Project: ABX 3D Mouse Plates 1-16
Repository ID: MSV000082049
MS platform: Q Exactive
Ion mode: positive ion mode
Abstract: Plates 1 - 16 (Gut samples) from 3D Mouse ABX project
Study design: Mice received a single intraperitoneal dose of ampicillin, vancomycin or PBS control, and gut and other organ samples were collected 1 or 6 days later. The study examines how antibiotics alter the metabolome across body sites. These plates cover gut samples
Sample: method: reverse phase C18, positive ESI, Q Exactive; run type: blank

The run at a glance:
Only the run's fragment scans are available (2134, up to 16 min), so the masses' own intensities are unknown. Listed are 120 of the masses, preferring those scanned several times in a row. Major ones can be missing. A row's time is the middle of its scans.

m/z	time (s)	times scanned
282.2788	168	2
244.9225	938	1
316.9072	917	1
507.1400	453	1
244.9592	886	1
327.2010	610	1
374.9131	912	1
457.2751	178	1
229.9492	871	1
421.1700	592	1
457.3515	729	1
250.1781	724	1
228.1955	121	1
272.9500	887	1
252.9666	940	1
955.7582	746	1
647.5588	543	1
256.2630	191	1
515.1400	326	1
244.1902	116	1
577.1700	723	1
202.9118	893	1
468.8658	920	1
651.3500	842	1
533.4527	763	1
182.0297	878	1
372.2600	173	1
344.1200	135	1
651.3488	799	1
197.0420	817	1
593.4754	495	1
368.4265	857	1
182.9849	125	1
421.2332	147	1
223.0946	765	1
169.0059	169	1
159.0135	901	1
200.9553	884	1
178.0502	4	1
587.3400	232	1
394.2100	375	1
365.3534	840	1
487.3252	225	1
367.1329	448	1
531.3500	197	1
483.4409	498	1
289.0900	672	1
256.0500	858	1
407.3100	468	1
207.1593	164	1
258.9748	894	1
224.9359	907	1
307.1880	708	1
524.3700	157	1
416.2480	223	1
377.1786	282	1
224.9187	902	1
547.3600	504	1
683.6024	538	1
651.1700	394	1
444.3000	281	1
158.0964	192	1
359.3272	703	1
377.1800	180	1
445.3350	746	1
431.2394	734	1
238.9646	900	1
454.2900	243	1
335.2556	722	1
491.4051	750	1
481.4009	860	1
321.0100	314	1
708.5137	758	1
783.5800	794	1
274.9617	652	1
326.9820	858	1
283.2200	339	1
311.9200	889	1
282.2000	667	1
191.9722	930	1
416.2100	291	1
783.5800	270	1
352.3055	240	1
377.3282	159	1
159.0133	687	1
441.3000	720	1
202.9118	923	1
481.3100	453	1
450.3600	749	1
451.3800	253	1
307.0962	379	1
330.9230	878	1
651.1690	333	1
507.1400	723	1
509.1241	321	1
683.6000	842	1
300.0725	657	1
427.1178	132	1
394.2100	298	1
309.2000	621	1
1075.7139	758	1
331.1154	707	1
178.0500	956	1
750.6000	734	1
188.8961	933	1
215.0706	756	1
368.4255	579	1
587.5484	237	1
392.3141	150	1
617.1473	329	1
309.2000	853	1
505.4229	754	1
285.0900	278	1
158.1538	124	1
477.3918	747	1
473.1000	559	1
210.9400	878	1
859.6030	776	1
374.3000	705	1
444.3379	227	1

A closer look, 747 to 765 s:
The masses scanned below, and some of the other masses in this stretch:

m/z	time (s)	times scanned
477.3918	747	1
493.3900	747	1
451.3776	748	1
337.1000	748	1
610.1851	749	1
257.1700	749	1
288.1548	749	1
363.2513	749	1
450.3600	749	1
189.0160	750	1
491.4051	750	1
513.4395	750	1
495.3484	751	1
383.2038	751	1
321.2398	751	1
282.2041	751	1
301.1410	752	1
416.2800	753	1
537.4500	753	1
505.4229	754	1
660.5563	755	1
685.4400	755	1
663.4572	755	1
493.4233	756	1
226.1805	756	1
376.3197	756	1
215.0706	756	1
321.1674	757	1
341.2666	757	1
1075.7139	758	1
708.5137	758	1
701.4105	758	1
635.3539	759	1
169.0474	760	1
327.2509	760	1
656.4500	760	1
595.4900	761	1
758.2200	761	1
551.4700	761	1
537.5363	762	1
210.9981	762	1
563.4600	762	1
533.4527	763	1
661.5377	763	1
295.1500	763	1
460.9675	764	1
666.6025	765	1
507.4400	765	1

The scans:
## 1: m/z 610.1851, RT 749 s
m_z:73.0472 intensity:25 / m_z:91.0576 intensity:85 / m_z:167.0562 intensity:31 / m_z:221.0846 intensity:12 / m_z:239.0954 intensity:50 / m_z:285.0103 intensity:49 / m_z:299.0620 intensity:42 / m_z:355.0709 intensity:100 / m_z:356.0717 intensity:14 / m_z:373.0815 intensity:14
Reads as siloxane background ion. Estimated probability 0.95.

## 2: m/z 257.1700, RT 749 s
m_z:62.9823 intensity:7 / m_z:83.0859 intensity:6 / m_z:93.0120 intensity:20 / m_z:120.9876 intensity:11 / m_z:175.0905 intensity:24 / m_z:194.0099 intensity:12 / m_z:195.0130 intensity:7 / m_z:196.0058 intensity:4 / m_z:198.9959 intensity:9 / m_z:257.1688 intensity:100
Best ion formula, uncertain: C13H25N2OS+.

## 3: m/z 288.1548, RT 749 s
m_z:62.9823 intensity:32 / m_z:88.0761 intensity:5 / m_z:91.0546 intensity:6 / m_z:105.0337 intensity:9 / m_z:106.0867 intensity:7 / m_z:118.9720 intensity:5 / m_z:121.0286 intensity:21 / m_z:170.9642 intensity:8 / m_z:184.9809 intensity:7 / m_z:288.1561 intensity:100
Low-mass fragments fit 106.0867 C4H12NO2+, 91.0546 C7H7+, 88.0761 C4H10NO+. Possible markers: 91.0546 (benzyl or tropylium).

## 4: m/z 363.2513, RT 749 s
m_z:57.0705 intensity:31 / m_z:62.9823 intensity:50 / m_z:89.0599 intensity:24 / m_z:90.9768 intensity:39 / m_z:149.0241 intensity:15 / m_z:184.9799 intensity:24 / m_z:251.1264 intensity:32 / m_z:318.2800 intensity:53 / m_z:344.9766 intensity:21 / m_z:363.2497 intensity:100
Low-mass fragments fit 89.0599 C4H9O2+, 57.0705 C4H9+. Possible markers: 89.0599 (polyethylene glycol unit).

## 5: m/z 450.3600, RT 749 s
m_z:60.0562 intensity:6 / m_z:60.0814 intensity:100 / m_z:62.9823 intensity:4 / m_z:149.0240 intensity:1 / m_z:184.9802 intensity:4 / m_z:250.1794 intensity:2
Candidate ion formulas, none certain: C27H48NO4+, score 0.20. Low-mass fragments fit 60.0814 C3H10N+.

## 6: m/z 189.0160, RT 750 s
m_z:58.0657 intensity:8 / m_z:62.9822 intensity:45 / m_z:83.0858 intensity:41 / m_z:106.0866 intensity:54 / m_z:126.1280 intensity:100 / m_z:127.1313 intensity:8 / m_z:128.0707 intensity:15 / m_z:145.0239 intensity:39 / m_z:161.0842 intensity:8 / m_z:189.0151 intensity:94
Not annotated.

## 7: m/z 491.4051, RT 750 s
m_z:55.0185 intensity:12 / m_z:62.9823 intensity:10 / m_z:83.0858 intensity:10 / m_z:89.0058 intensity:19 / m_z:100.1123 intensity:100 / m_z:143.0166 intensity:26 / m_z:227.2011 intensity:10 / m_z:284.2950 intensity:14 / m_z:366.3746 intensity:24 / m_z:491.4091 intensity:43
Low-mass fragments fit 100.1123 C6H14N+, 83.0858 C6H11+, 55.0185 C3H3O+.

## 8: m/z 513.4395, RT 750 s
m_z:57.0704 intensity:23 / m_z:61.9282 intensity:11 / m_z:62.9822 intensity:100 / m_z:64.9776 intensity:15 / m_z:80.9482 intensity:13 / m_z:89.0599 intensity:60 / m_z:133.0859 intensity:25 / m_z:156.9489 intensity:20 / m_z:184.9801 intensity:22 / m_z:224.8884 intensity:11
Low-mass fragments fit 89.0599 C4H9O2+, 57.0704 C4H9+. Possible markers: 89.0599 (polyethylene glycol unit).

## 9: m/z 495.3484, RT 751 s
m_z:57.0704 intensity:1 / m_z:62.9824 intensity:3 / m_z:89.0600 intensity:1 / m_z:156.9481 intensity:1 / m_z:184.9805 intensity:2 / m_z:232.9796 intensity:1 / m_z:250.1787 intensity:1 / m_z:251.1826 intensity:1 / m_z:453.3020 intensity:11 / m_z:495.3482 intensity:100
Neutral losses: C3H6 to 453.3020. Low-mass fragments fit 89.0600 C4H9O2+, 57.0704 C4H9+.

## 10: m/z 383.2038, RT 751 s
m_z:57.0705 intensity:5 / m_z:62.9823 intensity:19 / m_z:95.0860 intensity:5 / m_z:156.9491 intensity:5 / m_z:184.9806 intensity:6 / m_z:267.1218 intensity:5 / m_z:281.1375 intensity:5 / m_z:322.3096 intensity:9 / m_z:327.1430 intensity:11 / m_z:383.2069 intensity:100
Neutral losses: C4H8 to 327.1430. Low-mass fragments fit 95.0860 C7H11+, 57.0705 C4H9+.

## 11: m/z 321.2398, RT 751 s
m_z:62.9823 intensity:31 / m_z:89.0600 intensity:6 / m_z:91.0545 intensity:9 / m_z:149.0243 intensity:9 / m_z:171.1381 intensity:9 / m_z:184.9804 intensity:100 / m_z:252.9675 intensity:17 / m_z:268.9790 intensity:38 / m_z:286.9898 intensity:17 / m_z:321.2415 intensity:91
Best ion formula, uncertain: C18H34NaO3+. This spectrum alone may not be enough to confirm it.

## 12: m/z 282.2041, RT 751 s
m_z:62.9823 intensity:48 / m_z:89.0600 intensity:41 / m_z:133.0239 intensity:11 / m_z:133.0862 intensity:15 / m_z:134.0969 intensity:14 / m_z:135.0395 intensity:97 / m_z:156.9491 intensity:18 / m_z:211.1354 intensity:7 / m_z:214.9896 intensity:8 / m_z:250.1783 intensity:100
Neutral losses: CH4O to 250.1783. Low-mass fragments fit 89.0600 C4H9O2+. Possible markers: 89.0600 (polyethylene glycol unit).

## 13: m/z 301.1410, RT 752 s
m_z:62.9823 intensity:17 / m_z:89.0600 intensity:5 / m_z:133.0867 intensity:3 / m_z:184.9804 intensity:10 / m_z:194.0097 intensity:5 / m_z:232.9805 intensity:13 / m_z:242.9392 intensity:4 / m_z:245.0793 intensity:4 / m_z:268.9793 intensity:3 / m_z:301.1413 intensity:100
Ion C16H22NaO4+, likely [M+Na]+ of C16H22O4; structure open.

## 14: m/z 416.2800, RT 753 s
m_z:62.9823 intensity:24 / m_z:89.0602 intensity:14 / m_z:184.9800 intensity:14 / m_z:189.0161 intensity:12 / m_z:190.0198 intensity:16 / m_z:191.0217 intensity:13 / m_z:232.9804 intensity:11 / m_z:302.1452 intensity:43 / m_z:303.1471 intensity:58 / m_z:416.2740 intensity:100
Low-mass fragments fit 89.0602 C4H9O2+. Possible markers: 89.0602 (polyethylene glycol unit).

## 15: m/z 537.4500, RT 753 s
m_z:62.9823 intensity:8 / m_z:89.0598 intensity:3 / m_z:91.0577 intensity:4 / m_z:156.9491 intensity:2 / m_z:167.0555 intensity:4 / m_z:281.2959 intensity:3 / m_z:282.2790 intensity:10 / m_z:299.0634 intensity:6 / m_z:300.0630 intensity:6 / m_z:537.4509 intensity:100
Low-mass fragments fit 89.0598 C4H9O2+. Possible markers: 89.0598 (polyethylene glycol unit).

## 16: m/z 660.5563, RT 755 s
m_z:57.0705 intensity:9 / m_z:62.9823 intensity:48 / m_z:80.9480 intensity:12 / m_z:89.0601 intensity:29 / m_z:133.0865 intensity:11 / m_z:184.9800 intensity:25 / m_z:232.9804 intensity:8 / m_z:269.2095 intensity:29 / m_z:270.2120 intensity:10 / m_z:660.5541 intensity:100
Low-mass fragments fit 133.0865 C6H13O3+, 89.0601 C4H9O2+, 57.0705 C4H9+. Possible markers: 133.0865 (polyethylene glycol unit), 89.0601 (polyethylene glycol unit).

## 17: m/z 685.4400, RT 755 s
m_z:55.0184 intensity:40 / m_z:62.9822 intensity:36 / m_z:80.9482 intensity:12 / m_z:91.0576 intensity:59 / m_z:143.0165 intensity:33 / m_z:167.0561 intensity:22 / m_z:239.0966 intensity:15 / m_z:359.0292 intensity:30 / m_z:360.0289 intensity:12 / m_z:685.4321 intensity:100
Composition C42H63NaO4P+; not identified further. This ion alone may not settle the call.

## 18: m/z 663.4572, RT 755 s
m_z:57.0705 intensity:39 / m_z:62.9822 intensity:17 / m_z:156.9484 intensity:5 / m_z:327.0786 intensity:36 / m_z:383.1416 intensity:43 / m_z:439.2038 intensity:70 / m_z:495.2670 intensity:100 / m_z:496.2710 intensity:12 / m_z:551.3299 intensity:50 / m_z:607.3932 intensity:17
[M+H]+ of C42H63O4P; probably Tris(2,4-di-tert-butylphenyl)phosphate, CC(C)(C)c1ccc(OP(=O)(Oc2ccc(C(C)(C)C)cc2C(C)(C)C)Oc2ccc(C(C)(C)C)cc2C(C)(C)C)c(C(C)(C)C)c1 or a near isomer. Estimated probability 0.71.
Fragment ions: 607.3932 C38H56O4P+ loss of C4H8; 551.3299 C34H48O4P+; 495.2670 C30H40O4P+; 439.2038 C26H32O4P+; 383.1416 C22H24O4P+; 327.0786 C18H16O4P+; 57.0705 C4H9+
Chance of each structure for C42H63O4P [M+H]+: 40% Tris(2,4-di-tert-butylphenyl)phosphate, CC(C)(C)c1ccc(OP(=O)(Oc2ccc(C(C)(C)C)cc2C(C)(C)C)Oc2ccc(C(C)(C)C)cc2C(C)(C)C)c(C(C)(C)C)c1; 60% not listed

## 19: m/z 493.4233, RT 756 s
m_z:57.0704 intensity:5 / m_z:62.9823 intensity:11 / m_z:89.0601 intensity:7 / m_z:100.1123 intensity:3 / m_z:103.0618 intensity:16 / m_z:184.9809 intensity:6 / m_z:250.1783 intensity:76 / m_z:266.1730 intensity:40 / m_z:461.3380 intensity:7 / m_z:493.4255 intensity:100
Low-mass fragments fit 89.0601 C4H9O2+, 57.0704 C4H9+.

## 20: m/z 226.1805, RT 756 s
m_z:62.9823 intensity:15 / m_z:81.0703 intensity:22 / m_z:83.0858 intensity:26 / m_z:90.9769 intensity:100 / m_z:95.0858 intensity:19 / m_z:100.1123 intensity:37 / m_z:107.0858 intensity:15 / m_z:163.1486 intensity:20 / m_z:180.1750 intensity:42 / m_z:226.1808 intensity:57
Best ion formula, uncertain: C13H24NO2+. Estimated probability 0.88.
Fragment ions: 226.1808 C13H24NO2+ (precursor); 180.1750 C12H22N+ loss of CH2O2; 163.1486 C12H19+ loss of CH5NO2; 107.0858 C8H11+; 100.1123 C6H14N+; 95.0858 C7H11+; 83.0858 C6H11+; 81.0703 C6H9+

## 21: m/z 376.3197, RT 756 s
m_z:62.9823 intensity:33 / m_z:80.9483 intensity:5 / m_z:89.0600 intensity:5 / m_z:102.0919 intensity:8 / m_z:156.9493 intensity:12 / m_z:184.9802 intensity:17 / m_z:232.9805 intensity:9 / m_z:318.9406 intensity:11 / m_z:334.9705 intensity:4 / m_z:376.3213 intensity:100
Low-mass fragments fit 102.0919 C5H12NO+, 89.0600 C4H9O2+.

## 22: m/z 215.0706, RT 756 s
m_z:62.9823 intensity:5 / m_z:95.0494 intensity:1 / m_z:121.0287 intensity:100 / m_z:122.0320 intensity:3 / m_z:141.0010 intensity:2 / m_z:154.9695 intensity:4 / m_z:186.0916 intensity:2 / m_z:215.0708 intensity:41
Tentatively 4,4'-Dihydroxybenzophenone, O=C(c1ccc(O)cc1)c1ccc(O)cc1 or a related isomer (C13H10O3, [M+H]+). Estimated probability 0.64.
Chance of each structure for C13H10O3 [M+H]+: 10% 4,4'-Dihydroxybenzophenone, O=C(c1ccc(O)cc1)c1ccc(O)cc1; 10% Phenyl salicylate, O=C(Oc1ccccc1)c1ccccc1O; 8% 2,4'-Dihydroxybenzophenone, O=C(c1ccc(O)cc1)c1ccccc1O; 3% 2,2'-Dihydroxybenzophenone, O=C(c1ccccc1O)c1ccccc1O; 69% not listed

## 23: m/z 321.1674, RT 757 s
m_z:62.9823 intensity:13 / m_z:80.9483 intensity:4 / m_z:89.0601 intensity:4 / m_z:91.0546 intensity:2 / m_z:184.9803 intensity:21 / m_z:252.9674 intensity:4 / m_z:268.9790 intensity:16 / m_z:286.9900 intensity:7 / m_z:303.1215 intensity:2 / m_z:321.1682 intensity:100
Low-mass fragments fit 91.0546 C7H7+, 89.0601 C4H9O2+. Possible markers: 89.0601 (polyethylene glycol unit).

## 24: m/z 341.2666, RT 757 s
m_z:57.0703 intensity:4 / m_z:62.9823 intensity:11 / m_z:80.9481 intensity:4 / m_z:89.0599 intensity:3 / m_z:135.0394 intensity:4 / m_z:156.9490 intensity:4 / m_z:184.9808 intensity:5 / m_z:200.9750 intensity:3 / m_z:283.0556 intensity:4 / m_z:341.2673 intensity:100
Low-mass fragments fit 89.0599 C4H9O2+, 57.0703 C4H9+. Possible markers: 89.0599 (polyethylene glycol unit).

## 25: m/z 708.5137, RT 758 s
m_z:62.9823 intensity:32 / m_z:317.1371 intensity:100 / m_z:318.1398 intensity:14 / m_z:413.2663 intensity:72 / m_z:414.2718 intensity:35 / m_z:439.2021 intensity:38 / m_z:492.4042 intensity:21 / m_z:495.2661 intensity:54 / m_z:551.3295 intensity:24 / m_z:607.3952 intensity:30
No annotation.

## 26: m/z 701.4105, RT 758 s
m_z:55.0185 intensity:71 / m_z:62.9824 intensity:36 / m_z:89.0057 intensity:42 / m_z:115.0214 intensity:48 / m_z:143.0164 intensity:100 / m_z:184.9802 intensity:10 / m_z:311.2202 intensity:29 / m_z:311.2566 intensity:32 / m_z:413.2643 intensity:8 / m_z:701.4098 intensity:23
Best ion formula, uncertain: C42H63KO4P+. This ion alone may not settle the call. Some main peaks are unassigned, so the spectrum may be mixed.

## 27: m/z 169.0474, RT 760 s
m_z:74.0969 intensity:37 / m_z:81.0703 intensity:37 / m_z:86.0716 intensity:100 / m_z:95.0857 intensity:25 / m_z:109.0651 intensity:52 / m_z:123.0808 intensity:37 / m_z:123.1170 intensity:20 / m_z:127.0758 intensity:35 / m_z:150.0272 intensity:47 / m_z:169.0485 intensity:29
Best ion formula, uncertain: C6H10NaO4+. This spectrum alone may not be enough to confirm it.

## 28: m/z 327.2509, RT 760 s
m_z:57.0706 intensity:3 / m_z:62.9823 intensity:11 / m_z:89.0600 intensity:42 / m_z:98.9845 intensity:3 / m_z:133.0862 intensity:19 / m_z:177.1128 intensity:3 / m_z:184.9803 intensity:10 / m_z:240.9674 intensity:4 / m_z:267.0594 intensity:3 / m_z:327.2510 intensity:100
Candidate ion formulas, none certain: C19H35O4+, score 0.10. Low-mass fragments fit 89.0600 C4H9O2+, 57.0706 C4H9+. Possible markers: 89.0600 (polyethylene glycol unit).

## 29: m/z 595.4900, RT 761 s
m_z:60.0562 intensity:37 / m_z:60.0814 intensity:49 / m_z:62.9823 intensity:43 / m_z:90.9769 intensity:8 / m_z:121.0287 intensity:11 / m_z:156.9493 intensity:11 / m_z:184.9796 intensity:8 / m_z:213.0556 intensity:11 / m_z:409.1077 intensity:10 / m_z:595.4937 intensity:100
Low-mass fragments fit 60.0814 C3H10N+.

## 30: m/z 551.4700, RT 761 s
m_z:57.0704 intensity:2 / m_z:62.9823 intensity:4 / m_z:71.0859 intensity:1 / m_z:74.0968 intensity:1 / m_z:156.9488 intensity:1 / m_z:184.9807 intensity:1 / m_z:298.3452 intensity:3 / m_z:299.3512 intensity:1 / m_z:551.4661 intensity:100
Low-mass fragments fit 74.0968 C4H12N+, 71.0859 C5H11+, 57.0704 C4H9+.

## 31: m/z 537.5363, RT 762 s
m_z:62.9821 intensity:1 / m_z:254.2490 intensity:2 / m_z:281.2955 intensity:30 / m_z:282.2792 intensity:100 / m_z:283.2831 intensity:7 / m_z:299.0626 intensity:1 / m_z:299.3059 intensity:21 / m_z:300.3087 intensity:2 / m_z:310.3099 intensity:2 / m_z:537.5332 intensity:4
Ion C34H69N2O2+, likely [M+H]+ of C34H68N2O2; structure open. Estimated probability 1.00.
Fragment ions: 537.5332 C34H69N2O2+ (precursor); 299.3059 C18H39N2O+; 282.2792 C18H36NO+; 281.2955 C18H37N2+
Chance of each structure for C34H68N2O2 [M+H]+: 57% N-[2-(hexadecanoylamino)ethyl]hexadecanamide, CCCCCCCCCCCCCCCC(=O)NCCNC(=O)CCCCCCCCCCCCCCC; 43% not listed

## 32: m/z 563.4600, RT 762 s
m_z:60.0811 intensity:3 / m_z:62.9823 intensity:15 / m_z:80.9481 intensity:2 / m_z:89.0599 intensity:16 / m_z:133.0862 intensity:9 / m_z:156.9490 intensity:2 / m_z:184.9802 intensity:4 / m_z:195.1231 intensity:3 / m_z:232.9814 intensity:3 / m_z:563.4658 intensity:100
Low-mass fragments fit 89.0599 C4H9O2+, 60.0811 C3H10N+. Possible markers: 89.0599 (polyethylene glycol unit).

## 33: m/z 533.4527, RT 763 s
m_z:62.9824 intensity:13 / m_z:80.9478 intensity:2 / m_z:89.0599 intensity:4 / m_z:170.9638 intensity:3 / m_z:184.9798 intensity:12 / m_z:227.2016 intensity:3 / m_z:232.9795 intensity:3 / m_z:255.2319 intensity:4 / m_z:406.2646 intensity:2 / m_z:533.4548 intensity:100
Low-mass fragments fit 89.0599 C4H9O2+. Possible markers: 89.0599 (polyethylene glycol unit).

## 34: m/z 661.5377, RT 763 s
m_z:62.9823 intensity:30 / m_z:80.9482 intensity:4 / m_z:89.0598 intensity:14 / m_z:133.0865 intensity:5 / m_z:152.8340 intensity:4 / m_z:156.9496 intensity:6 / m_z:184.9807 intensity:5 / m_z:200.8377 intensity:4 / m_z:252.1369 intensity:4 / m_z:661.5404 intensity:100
Best ion formula, uncertain: C39H74NaO6+.

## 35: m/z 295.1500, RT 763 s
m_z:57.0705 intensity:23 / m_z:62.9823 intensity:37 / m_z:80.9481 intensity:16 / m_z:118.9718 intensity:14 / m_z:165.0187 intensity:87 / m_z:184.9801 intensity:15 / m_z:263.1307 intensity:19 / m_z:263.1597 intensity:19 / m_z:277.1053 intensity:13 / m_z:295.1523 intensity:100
Low-mass fragments fit 57.0705 C4H9+.

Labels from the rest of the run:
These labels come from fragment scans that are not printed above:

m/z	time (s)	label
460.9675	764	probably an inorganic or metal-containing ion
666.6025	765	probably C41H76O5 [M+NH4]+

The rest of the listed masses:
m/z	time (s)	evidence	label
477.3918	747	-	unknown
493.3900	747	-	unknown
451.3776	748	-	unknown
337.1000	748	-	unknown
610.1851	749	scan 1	probably a siloxane background ion
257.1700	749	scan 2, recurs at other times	tentatively C13H25N2OS+ (perhaps background, or a peak's tail)
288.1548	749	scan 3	unknown
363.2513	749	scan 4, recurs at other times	unknown (perhaps background, or a peak's tail)
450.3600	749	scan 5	unknown
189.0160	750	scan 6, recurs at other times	unknown (perhaps background, or a peak's tail)
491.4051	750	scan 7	unknown
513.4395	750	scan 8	unknown
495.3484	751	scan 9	unknown
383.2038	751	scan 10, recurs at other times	unknown (perhaps background, or a peak's tail)
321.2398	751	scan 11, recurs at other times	tentatively C18H34NaO3+ (perhaps background, or a peak's tail)
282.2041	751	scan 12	unknown
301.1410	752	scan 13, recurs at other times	probably C16H22O4 [M+Na]+ (perhaps background, or a peak's tail)
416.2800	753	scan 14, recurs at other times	unknown (perhaps background, or a peak's tail)
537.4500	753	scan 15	unknown
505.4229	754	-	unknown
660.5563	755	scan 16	unknown
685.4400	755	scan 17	probably C42H63NaO4P+
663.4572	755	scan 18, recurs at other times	likely Tris(2,4-di-tert-butylphenyl)phosphate or an isomer, C42H63O4P [M+H]+, usually a lab contaminant (perhaps background, or a peak's tail)
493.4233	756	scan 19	unknown
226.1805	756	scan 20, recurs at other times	tentatively C13H24NO2+ (perhaps background, or a peak's tail)
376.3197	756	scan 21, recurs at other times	unknown (perhaps background, or a peak's tail)
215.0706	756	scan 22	tentatively 4,4'-Dihydroxybenzophenone or an isomer, C13H10O3 [M+H]+, usually a lab contaminant
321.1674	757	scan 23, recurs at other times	unknown (perhaps background, or a peak's tail)
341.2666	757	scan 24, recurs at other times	unknown (perhaps background, or a peak's tail)
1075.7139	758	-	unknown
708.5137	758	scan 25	unknown
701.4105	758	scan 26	tentatively C42H63KO4P+ (the spectrum may be mixed)
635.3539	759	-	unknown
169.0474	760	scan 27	tentatively C6H10NaO4+
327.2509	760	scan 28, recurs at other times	unknown (perhaps background, or a peak's tail)
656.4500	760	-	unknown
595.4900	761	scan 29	unknown
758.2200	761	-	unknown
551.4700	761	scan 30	unknown
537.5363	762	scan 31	probably C34H68N2O2 [M+H]+
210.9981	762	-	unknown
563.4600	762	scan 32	unknown
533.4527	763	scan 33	unknown
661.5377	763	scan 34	tentatively C39H74NaO6+
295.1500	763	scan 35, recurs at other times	unknown (perhaps background, or a peak's tail)
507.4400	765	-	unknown